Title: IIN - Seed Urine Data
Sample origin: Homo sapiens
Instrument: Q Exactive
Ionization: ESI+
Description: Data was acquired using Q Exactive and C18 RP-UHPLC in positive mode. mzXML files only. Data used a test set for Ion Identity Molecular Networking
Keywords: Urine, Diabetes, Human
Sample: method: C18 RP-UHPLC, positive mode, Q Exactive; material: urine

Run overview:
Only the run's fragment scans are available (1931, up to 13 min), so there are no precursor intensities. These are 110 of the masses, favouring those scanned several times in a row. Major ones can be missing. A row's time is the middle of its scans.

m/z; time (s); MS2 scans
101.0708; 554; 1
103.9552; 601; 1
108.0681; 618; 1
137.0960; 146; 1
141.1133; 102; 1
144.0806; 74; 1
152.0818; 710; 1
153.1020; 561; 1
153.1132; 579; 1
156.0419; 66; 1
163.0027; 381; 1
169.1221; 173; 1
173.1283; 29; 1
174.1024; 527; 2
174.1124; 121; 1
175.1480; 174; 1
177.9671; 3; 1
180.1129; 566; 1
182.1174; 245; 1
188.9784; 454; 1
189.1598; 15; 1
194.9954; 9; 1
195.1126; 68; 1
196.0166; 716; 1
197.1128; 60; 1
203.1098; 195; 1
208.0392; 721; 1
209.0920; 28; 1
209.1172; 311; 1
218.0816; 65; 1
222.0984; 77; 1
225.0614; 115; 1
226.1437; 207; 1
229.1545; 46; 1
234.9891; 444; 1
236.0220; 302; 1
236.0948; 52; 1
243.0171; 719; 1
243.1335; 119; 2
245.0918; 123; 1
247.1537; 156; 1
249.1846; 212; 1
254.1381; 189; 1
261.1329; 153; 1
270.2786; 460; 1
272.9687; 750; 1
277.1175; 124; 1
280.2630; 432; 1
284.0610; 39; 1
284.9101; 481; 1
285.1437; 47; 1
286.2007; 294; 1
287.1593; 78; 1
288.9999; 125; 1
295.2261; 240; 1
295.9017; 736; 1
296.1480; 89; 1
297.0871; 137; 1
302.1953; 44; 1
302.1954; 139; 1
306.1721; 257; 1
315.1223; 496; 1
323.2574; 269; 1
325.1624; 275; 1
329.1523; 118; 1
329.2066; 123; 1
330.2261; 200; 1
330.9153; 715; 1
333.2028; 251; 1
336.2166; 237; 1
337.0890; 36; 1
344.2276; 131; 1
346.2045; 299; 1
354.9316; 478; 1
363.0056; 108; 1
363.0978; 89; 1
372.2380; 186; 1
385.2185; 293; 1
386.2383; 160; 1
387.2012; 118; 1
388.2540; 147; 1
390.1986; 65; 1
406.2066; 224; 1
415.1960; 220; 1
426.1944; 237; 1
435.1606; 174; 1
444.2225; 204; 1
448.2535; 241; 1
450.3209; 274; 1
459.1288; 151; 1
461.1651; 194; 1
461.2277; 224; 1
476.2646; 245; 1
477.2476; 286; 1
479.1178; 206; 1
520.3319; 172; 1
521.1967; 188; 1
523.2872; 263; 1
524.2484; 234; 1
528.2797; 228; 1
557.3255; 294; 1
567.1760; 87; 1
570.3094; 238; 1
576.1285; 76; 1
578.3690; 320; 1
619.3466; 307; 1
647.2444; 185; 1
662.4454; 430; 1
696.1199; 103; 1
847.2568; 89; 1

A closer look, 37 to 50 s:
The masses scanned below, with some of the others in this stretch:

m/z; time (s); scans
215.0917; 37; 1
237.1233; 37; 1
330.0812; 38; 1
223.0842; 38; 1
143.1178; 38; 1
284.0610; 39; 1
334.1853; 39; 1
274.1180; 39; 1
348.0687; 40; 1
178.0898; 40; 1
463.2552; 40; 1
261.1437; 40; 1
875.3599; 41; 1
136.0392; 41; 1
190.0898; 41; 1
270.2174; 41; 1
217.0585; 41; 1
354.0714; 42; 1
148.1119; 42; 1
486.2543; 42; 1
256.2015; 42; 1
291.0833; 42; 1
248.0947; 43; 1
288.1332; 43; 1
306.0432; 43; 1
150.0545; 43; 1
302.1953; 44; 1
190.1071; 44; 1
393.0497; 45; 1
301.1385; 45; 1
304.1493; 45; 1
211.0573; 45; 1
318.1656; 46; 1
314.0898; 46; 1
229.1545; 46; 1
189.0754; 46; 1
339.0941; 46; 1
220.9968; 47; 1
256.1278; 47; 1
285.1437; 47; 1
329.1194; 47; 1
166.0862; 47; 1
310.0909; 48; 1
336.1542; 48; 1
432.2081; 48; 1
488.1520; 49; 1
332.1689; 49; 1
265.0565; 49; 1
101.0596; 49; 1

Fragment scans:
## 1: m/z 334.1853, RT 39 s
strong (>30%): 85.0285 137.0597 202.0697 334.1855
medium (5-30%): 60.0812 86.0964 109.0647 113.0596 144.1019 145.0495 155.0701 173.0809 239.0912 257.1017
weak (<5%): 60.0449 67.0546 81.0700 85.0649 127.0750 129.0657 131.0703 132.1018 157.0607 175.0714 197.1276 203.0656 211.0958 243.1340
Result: Likely the lipid CAR 8:1;O3 (C15H27NO7, [M+H]+). (p = 0.78).
Peak assignments: 334.1855 precursor | 257.1017 C12H17O6+ | 239.0912 C12H15O5+ | 173.0809 C8H13O4+ | 155.0701 C8H11O3+ | 145.0495 C6H9O4+ | 144.1019 C7H14NO2+ | 137.0597 C8H9O2+ | 132.1018 C6H14NO2+ | 131.0703 C6H11O3+ | 113.0596 C6H9O2+ | 109.0647 C7H9O+ | 86.0964 C5H12N+ | 85.0285 C4H5O2+ | 67.0546 C5H7+ | 60.0812 C3H10N+

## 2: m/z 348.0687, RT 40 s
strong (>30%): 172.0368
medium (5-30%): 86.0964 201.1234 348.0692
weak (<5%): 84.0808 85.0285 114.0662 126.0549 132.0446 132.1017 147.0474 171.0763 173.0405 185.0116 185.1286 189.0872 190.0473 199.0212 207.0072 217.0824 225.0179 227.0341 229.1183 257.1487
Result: Ion C14H15NNaO8+, likely [M+Na]+ of C14H15NO8; structure open. (p = 0.85). Class: Organooxygen compounds.
Candidates for C14H15NO8 [M+Na]+, with the chance of each: Dihyroxy-1H-indole glucuronide I, O=C(O)C1OC(Oc2cc3[nH]ccc3cc2O)C(O)C(O)C1O: 0.08 | O=C1Nc2ccccc2C1OC1OC(C(=O)O)C(O)C(O)C1O (in silico): 0.05 | not listed: 0.87
Peak assignments: 348.0692 precursor | 172.0368 C8H7NNaO2+

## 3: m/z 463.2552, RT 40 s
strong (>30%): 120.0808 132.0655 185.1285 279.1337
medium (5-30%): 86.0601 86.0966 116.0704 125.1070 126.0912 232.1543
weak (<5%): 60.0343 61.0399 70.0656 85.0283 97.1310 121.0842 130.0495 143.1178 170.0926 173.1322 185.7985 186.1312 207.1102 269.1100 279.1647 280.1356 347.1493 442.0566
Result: Best ion formula, uncertain: C23H35N4O6+. This spectrum alone may not be enough to confirm it. (p = 0.55).
Candidates for C23H34N4O6 [M+H]+, with the chance of each: CCC(C)C(NC(=O)C1CCCN1C(=O)C(N)Cc1ccccc1)C(=O)NC(CO)C(=O)O: 0.24 | not listed: 0.76
Peak assignments: 279.1337 C14H19N2O4+ | 232.1543 C11H22NO4+ | 185.1285 C9H17N2O2+ | 132.0655 C5H10NO3+ | 126.0912 C7H12NO+ | 125.1070 C7H13N2+ | 120.0808 C8H10N+ | 116.0704 C5H10NO2+ | 86.0966 C5H12N+ | 86.0601 C4H8NO+

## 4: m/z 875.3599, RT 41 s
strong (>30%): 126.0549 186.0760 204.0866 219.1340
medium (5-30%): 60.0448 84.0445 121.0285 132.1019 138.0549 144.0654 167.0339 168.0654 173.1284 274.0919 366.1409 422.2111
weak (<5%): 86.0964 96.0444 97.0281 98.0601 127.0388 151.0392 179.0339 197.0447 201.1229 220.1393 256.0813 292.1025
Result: Best ion formula, uncertain: C34H59N4O22+. (p = 0.68).
Peak assignments: 422.2111 C29H28NO2+ | 292.1025 C11H18NO8+ | 274.0919 C11H16NO7+ | 219.1340 C9H19N2O4+ | 204.0866 C8H14NO5+ | 197.0447 C9H9O5+ | 186.0760 C8H12NO4+ | 173.1284 C8H17N2O2+ | 168.0654 C8H10NO3+ | 167.0339 C8H7O4+ | 144.0654 C6H10NO3+ | 138.0549 C7H8NO2+ | 132.1019 C6H14NO2+ | 126.0549 C6H8NO2+ | 121.0285 C7H5O2+ | 84.0445 C4H6NO+ | 60.0448 C2H6NO+

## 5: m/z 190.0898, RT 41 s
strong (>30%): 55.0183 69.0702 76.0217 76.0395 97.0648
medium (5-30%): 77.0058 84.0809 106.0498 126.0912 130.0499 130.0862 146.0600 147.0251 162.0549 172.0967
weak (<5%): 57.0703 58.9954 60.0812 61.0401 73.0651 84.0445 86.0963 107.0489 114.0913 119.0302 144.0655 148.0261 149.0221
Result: Best ion formula, uncertain: C8H16NO2S+. (p = 0.81).
Peak assignments: 130.0862 C6H12NO2+ (C2H4S lost) | 126.0912 C7H12NO+ (CH4OS lost) | 114.0913 C6H12NO+ (C2H4OS lost) | 97.0648 C6H9O+ (C2H7NOS lost) | 84.0809 C5H10N+ | 77.0058 C2H5OS+ | 76.0395 C2H6NO2+ | 76.0217 C2H6NS+ | 69.0702 C5H9+ | 55.0183 C3H3O+

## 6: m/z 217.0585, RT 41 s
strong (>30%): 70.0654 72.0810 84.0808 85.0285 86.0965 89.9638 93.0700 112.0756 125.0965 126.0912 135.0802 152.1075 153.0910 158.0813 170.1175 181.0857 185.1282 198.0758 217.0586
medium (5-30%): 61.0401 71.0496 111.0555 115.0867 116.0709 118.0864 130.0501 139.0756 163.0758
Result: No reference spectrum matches. Formula: undetermined. Fragments with one fitting formula: 111.0555 C5H7N2O+, 93.0700 C7H9+, 85.0285 C4H5O2+, 71.0496 C4H7O+, 70.0654 C4H8N+. Often a marker: 70.0654 (proline immonium); isomers are possible.

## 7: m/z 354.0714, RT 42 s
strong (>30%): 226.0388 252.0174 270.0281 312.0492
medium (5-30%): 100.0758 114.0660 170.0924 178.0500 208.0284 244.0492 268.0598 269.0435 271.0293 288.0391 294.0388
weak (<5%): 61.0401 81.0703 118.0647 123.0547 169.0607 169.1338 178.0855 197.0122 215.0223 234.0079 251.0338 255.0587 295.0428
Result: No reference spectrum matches. Formula: undetermined. Fragments with one fitting formula: 170.0924 C7H12N3O2+, 114.0660 C4H8N3O+, 100.0758 C5H10NO+.

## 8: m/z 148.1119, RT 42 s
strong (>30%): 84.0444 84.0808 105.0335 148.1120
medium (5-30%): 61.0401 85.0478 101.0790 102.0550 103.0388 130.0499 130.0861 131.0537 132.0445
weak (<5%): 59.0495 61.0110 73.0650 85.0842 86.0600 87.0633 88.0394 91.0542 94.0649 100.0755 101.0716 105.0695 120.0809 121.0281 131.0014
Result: Composition C10H14N+; not identified further. This scan alone may not settle the call.

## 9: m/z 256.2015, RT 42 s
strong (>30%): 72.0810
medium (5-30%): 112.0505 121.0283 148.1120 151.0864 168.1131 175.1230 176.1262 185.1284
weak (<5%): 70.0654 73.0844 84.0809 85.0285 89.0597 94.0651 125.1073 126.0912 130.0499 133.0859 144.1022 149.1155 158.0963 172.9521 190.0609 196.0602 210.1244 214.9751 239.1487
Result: Best ion formula, uncertain: C13H26N3O2+. Another ion of the same compound would help confirm this. (p = 0.68).
Peak assignments: 185.1284 C9H17N2O2+ (C4H9N lost) | 175.1230 C11H15N2+ | 168.1131 C8H14N3O+ (C5H12O lost) | 148.1120 C10H14N+ | 121.0283 C7H5O2+ | 112.0505 C4H6N3O+ | 84.0809 C5H10N+ | 72.0810 C4H10N+

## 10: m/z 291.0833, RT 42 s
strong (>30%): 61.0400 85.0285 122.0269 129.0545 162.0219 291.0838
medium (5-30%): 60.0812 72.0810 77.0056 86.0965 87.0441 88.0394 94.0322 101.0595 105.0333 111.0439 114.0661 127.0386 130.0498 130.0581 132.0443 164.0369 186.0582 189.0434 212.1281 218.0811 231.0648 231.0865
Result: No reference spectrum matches. Formula: undetermined. Fragments with one fitting formula: 130.0498 C5H8NO3+, 129.0545 C6H9O3+, 127.0386 C6H7O3+, 114.0661 C4H8N3O+, 111.0439 C6H7O2+, 101.0595 C5H9O2+, 88.0394 C3H6NO2+, 87.0441 C4H7O2+, 86.0965 C5H12N+, 85.0285 C4H5O2+, 72.0810 C4H10N+, 60.0812 C3H10N+. Often a marker: 85.0285 (the acylcarnitine marker); isomers are possible.

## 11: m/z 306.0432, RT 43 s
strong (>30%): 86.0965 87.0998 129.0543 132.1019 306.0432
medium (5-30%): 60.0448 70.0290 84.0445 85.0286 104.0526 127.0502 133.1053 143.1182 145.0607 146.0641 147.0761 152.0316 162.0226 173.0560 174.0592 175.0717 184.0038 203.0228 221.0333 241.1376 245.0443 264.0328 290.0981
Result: Ion C9H17NNaO5S2+, likely [M+Na]+ of C9H17NO5S2; structure open. (p = 0.88). Class: Carboxylic acids and derivatives. Another ion of the same compound would help confirm this.
Peak assignments: 306.0432 precursor | 264.0328 C7H15NNaO4S2+ (C2H2O lost) | 245.0443 C8H14NaO5S+ (CH3NS lost) | 184.0038 C5H7NNaO3S+ | 174.0592 C7H12NO2S+ | 162.0226 C5H8NO3S+ | 152.0316 C5H7NNaO3+ | 146.0641 C6H12NOS+ | 133.1053 C7H17S+ | 132.1019 C6H14NO2+ | 129.0543 C6H9O3+ | 104.0526 C4H10NS+ | 86.0965 C5H12N+ | 85.0286 C4H5O2+ | 84.0445 C4H6NO+ | 70.0290 C3H4NO+ | 60.0448 C2H6NO+

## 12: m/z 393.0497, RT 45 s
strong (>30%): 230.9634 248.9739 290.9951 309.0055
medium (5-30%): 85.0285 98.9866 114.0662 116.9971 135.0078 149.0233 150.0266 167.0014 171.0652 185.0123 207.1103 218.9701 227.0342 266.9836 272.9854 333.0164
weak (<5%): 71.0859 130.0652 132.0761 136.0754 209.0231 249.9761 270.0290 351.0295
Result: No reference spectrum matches. Formula: undetermined. Fragments with one fitting formula: 171.0652 C8H11O4+, 114.0662 C4H8N3O+, 85.0285 C4H5O2+.

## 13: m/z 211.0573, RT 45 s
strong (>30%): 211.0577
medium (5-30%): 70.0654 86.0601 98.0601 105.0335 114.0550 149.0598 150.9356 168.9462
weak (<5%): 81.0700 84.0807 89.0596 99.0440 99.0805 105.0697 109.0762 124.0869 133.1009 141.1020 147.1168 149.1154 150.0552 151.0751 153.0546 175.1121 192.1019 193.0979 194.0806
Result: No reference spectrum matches. Formula: undetermined. Fragments with one fitting formula: 99.0805 C6H11O+, 99.0440 C5H7O2+, 89.0596 C4H9O2+, 81.0700 C6H9+.

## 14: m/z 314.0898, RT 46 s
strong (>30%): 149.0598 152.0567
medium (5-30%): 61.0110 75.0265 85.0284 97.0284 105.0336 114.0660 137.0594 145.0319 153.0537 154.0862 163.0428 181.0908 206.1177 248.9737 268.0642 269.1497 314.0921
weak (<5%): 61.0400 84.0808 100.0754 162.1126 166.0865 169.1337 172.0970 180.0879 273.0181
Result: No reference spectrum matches. Formula: undetermined. Fragments with one fitting formula: 154.0862 C8H12NO2+, 114.0660 C4H8N3O+, 97.0284 C5H5O2+, 85.0284 C4H5O2+.

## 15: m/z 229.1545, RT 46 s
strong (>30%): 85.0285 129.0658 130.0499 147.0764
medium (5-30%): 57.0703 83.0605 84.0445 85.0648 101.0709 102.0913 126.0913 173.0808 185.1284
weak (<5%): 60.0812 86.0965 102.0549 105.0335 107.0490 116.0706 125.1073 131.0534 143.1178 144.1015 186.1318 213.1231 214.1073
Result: Ion C11H21N2O3+, likely [M+H]+ of C11H20N2O3; structure open. (p = 0.71). Class: Carboxylic acids and derivatives.
Peak assignments: 185.1284 C9H17N2O2+ (C2H4O lost) | 147.0764 C5H11N2O3+ (C6H10 lost) | 130.0499 C5H8NO3+ (C6H13N lost) | 129.0658 C5H9N2O2+ | 126.0913 C7H12NO+ | 102.0913 C5H12NO+ | 101.0709 C4H9N2O+ | 85.0648 C5H9O+ | 85.0285 C4H5O2+ | 84.0445 C4H6NO+ | 83.0605 C4H7N2+ | 57.0703 C4H9+

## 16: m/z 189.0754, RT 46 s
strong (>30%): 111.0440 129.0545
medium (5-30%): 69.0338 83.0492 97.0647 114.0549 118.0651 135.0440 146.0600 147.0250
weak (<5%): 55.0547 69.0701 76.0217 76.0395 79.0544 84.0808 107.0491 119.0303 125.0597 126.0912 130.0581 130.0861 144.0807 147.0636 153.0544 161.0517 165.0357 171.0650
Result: Ion C8H13O5+, likely [M+H]+ of C8H12O5; structure open. (p = 0.71).
Candidates for C8H12O5 [M+H]+, with the chance of each: 2-[(2S,5R)-5-(carboxymethyl)oxolan-2-yl]acetic acid, O=C(O)CC1CCC(CC(=O)O)O1: 0.41 | not listed: 0.59
Peak assignments: 135.0440 C8H7O2+ (3 H2O lost) | 129.0545 C6H9O3+ (C2H4O2 lost) | 111.0440 C6H7O2+ (C2H6O3 lost) | 97.0647 C6H9O+ (C2H4O4 lost) | 83.0492 C5H7O+ | 69.0701 C5H9+ | 69.0338 C4H5O+

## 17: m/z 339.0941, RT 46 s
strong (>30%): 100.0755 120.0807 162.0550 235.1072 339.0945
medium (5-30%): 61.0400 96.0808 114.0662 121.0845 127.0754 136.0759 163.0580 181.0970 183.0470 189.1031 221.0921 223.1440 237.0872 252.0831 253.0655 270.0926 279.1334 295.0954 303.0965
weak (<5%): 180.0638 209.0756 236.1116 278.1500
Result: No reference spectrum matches. Formula: undetermined. Fragments with one fitting formula: 136.0759 C8H10NO+, 127.0754 C7H11O2+, 120.0807 C8H10N+, 114.0662 C4H8N3O+, 100.0755 C5H10NO+, 96.0808 C6H10N+. Often a marker: 120.0807 (phenylalanine immonium); isomers are possible.

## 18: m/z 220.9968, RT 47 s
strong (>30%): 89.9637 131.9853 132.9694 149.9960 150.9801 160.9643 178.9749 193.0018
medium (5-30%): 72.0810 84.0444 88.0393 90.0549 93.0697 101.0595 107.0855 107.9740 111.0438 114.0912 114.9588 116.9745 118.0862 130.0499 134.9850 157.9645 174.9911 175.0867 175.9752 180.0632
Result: Likely inorganic or metal-containing ion. (p = 0.80)

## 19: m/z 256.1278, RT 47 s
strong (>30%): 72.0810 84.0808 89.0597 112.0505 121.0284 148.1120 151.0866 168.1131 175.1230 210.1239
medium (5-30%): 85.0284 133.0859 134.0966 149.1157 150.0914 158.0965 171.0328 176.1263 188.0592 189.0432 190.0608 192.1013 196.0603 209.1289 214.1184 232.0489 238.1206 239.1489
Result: Ion C11H18N3O4+, likely [M+H]+ of C11H17N3O4; structure open. (p = 0.83).
Candidates for C11H17N3O4 [M+H]+, with the chance of each: CC(=O)NC(CCCCNC(=O)CC#N)C(=O)O (in silico): 0.21 | not listed: 0.79
Peak assignments: 214.1184 C9H16N3O3+ (C2H2O lost) | 210.1239 C10H16N3O2+ (CH2O2 lost) | 196.0603 C9H10NO4+ (C2H8N2 lost) | 190.0608 C9H8N3O2+ | 168.1131 C8H14N3O+ (C3H4O3 lost) | 151.0866 C8H11N2O+ | 150.0914 C9H12NO+ | 148.1120 C10H14N+ | 134.0966 C9H12N+ | 133.0859 C6H13O3+ | 121.0284 C7H5O2+ | 112.0505 C4H6N3O+ | 89.0597 C4H9O2+ | 85.0284 C4H5O2+ | 84.0808 C5H10N+ | 72.0810 C4H10N+

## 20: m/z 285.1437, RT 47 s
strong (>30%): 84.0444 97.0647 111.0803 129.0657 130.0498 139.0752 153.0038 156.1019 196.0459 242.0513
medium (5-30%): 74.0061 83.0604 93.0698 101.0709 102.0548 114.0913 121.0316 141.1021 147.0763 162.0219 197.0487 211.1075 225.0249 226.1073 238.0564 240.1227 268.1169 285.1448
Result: Best ion formula, uncertain: C13H21N2O5+. (p = 0.56).
Peak assignments: 285.1448 precursor | 268.1169 C13H18NO5+ (NH3 lost) | 240.1227 C12H18NO4+ (CH3NO lost) | 226.1073 C11H16NO4+ (C2H5NO lost) | 211.1075 C10H15N2O3+ (C3H6O2 lost) | 156.1019 C8H14NO2+ | 147.0763 C5H11N2O3+ | 141.1021 C7H13N2O+ | 139.0752 C8H11O2+ | 130.0498 C5H8NO3+ | 129.0657 C5H9N2O2+ | 114.0913 C6H12NO+ | 111.0803 C7H11O+ | 102.0548 C4H8NO2+ | 101.0709 C4H9N2O+ | 97.0647 C6H9O+ | 93.0698 C7H9+ | 84.0444 C4H6NO+ | 83.0604 C4H7N2+

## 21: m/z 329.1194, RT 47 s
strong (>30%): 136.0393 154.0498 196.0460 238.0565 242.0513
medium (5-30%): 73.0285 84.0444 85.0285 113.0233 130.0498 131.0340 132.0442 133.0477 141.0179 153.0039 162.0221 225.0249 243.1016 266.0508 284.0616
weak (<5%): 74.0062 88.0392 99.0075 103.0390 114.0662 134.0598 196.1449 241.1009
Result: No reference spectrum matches. Ranked ion formulas (unconfirmed): C11H25N2O5S2+ 0.45. Mass differences fit C2H7N to 284.0616, C3H9NO2 to 238.0565. Fragments with one fitting formula: 131.0340 C5H7O4+, 130.0498 C5H8NO3+, 113.0233 C5H5O3+, 85.0285 C4H5O2+, 84.0444 C4H6NO+, 73.0285 C3H5O2+.

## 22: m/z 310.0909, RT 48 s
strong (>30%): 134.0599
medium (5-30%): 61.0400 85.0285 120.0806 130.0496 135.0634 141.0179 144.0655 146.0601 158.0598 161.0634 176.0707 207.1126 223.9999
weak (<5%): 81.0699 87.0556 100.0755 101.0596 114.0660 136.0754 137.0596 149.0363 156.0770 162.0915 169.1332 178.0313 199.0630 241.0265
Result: [M+H]+ of C14H15NO7; probably Indoxyl-beta-glucuronide, O=C(O)C1OC(Oc2c[nH]c3ccccc23)C(O)C(O)C1O or a near isomer. (p = 0.76).
Candidates for C14H15NO7 [M+H]+, with the chance of each: Indoxyl-beta-glucuronide, O=C(O)C1OC(Oc2c[nH]c3ccccc23)C(O)C(O)C1O: 0.17 | not listed: 0.83
Peak assignments: 176.0707 C10H10NO2+ | 158.0598 C10H8NO+ | 146.0601 C9H8NO+ | 144.0655 C6H10NO3+ | 141.0179 C6H5O4+ | 137.0596 C8H9O2+ | 134.0599 C8H8NO+ | 130.0496 C5H8NO3+ | 120.0806 C8H10N+ | 85.0285 C4H5O2+

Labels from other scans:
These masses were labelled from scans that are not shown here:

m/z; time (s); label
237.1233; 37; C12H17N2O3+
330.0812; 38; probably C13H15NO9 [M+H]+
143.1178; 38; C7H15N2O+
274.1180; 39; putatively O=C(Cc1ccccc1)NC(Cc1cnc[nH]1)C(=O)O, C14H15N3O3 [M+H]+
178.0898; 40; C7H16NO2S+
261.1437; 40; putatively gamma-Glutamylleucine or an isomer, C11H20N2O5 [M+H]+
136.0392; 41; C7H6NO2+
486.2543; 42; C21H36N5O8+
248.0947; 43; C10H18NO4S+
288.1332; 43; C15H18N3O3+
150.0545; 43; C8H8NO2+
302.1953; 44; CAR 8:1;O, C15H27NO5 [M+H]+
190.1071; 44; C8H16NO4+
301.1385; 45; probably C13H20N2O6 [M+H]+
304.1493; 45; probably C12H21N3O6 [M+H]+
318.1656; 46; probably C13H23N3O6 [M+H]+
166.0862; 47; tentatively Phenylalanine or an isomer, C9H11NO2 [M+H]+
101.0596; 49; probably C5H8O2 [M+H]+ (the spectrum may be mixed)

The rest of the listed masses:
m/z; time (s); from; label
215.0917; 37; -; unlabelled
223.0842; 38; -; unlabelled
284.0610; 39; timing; probably [M+H]+ of the molecule that gives 306.0432 (C9H17NO5S2)
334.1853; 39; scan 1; likely CAR 8:1;O3, C15H27NO7 [M+H]+
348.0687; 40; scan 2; probably C14H15NO8 [M+Na]+
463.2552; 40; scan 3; tentatively C23H35N4O6+
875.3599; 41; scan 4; tentatively C34H59N4O22+
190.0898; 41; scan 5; tentatively C8H16NO2S+
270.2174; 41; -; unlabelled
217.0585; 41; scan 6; unlabelled
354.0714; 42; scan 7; unlabelled
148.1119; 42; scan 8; probably C10H14N+
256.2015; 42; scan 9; tentatively C13H26N3O2+
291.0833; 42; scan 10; unlabelled
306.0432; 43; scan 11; probably C9H17NO5S2 [M+Na]+
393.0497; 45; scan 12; unlabelled
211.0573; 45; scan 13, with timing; probably [M+Na]+ of the molecule that gives 189.0754 (C8H12O5)
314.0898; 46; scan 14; unlabelled
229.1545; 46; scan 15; probably C11H20N2O3 [M+H]+
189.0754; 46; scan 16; probably C8H12O5 [M+H]+
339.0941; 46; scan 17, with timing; probably [M+K]+ of the molecule that gives 301.1385 (C13H20N2O6)
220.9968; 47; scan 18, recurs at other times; probably an inorganic or metal-containing ion (perhaps background, or a peak's tail)
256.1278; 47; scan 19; probably C11H17N3O4 [M+H]+
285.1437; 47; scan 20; tentatively C13H21N2O5+
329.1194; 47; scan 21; unlabelled
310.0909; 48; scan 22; likely Indoxyl-beta-glucuronide or an isomer, C14H15NO7 [M+H]+
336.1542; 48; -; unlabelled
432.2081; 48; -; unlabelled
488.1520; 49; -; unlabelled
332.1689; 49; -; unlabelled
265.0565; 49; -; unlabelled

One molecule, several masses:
- At 43 s, 2 masses probably come from one molecule, C9H17NO5S2: 306.0432 [M+Na]+ and 284.0610 [M+H]+.
- At 45 s, 2 masses probably come from one molecule, C13H20N2O6: 301.1385 [M+H]+ and 339.0941 [M+K]+.
- At 46 s, 2 masses probably come from one molecule, C8H12O5: 189.0754 [M+H]+ and 211.0573 [M+Na]+.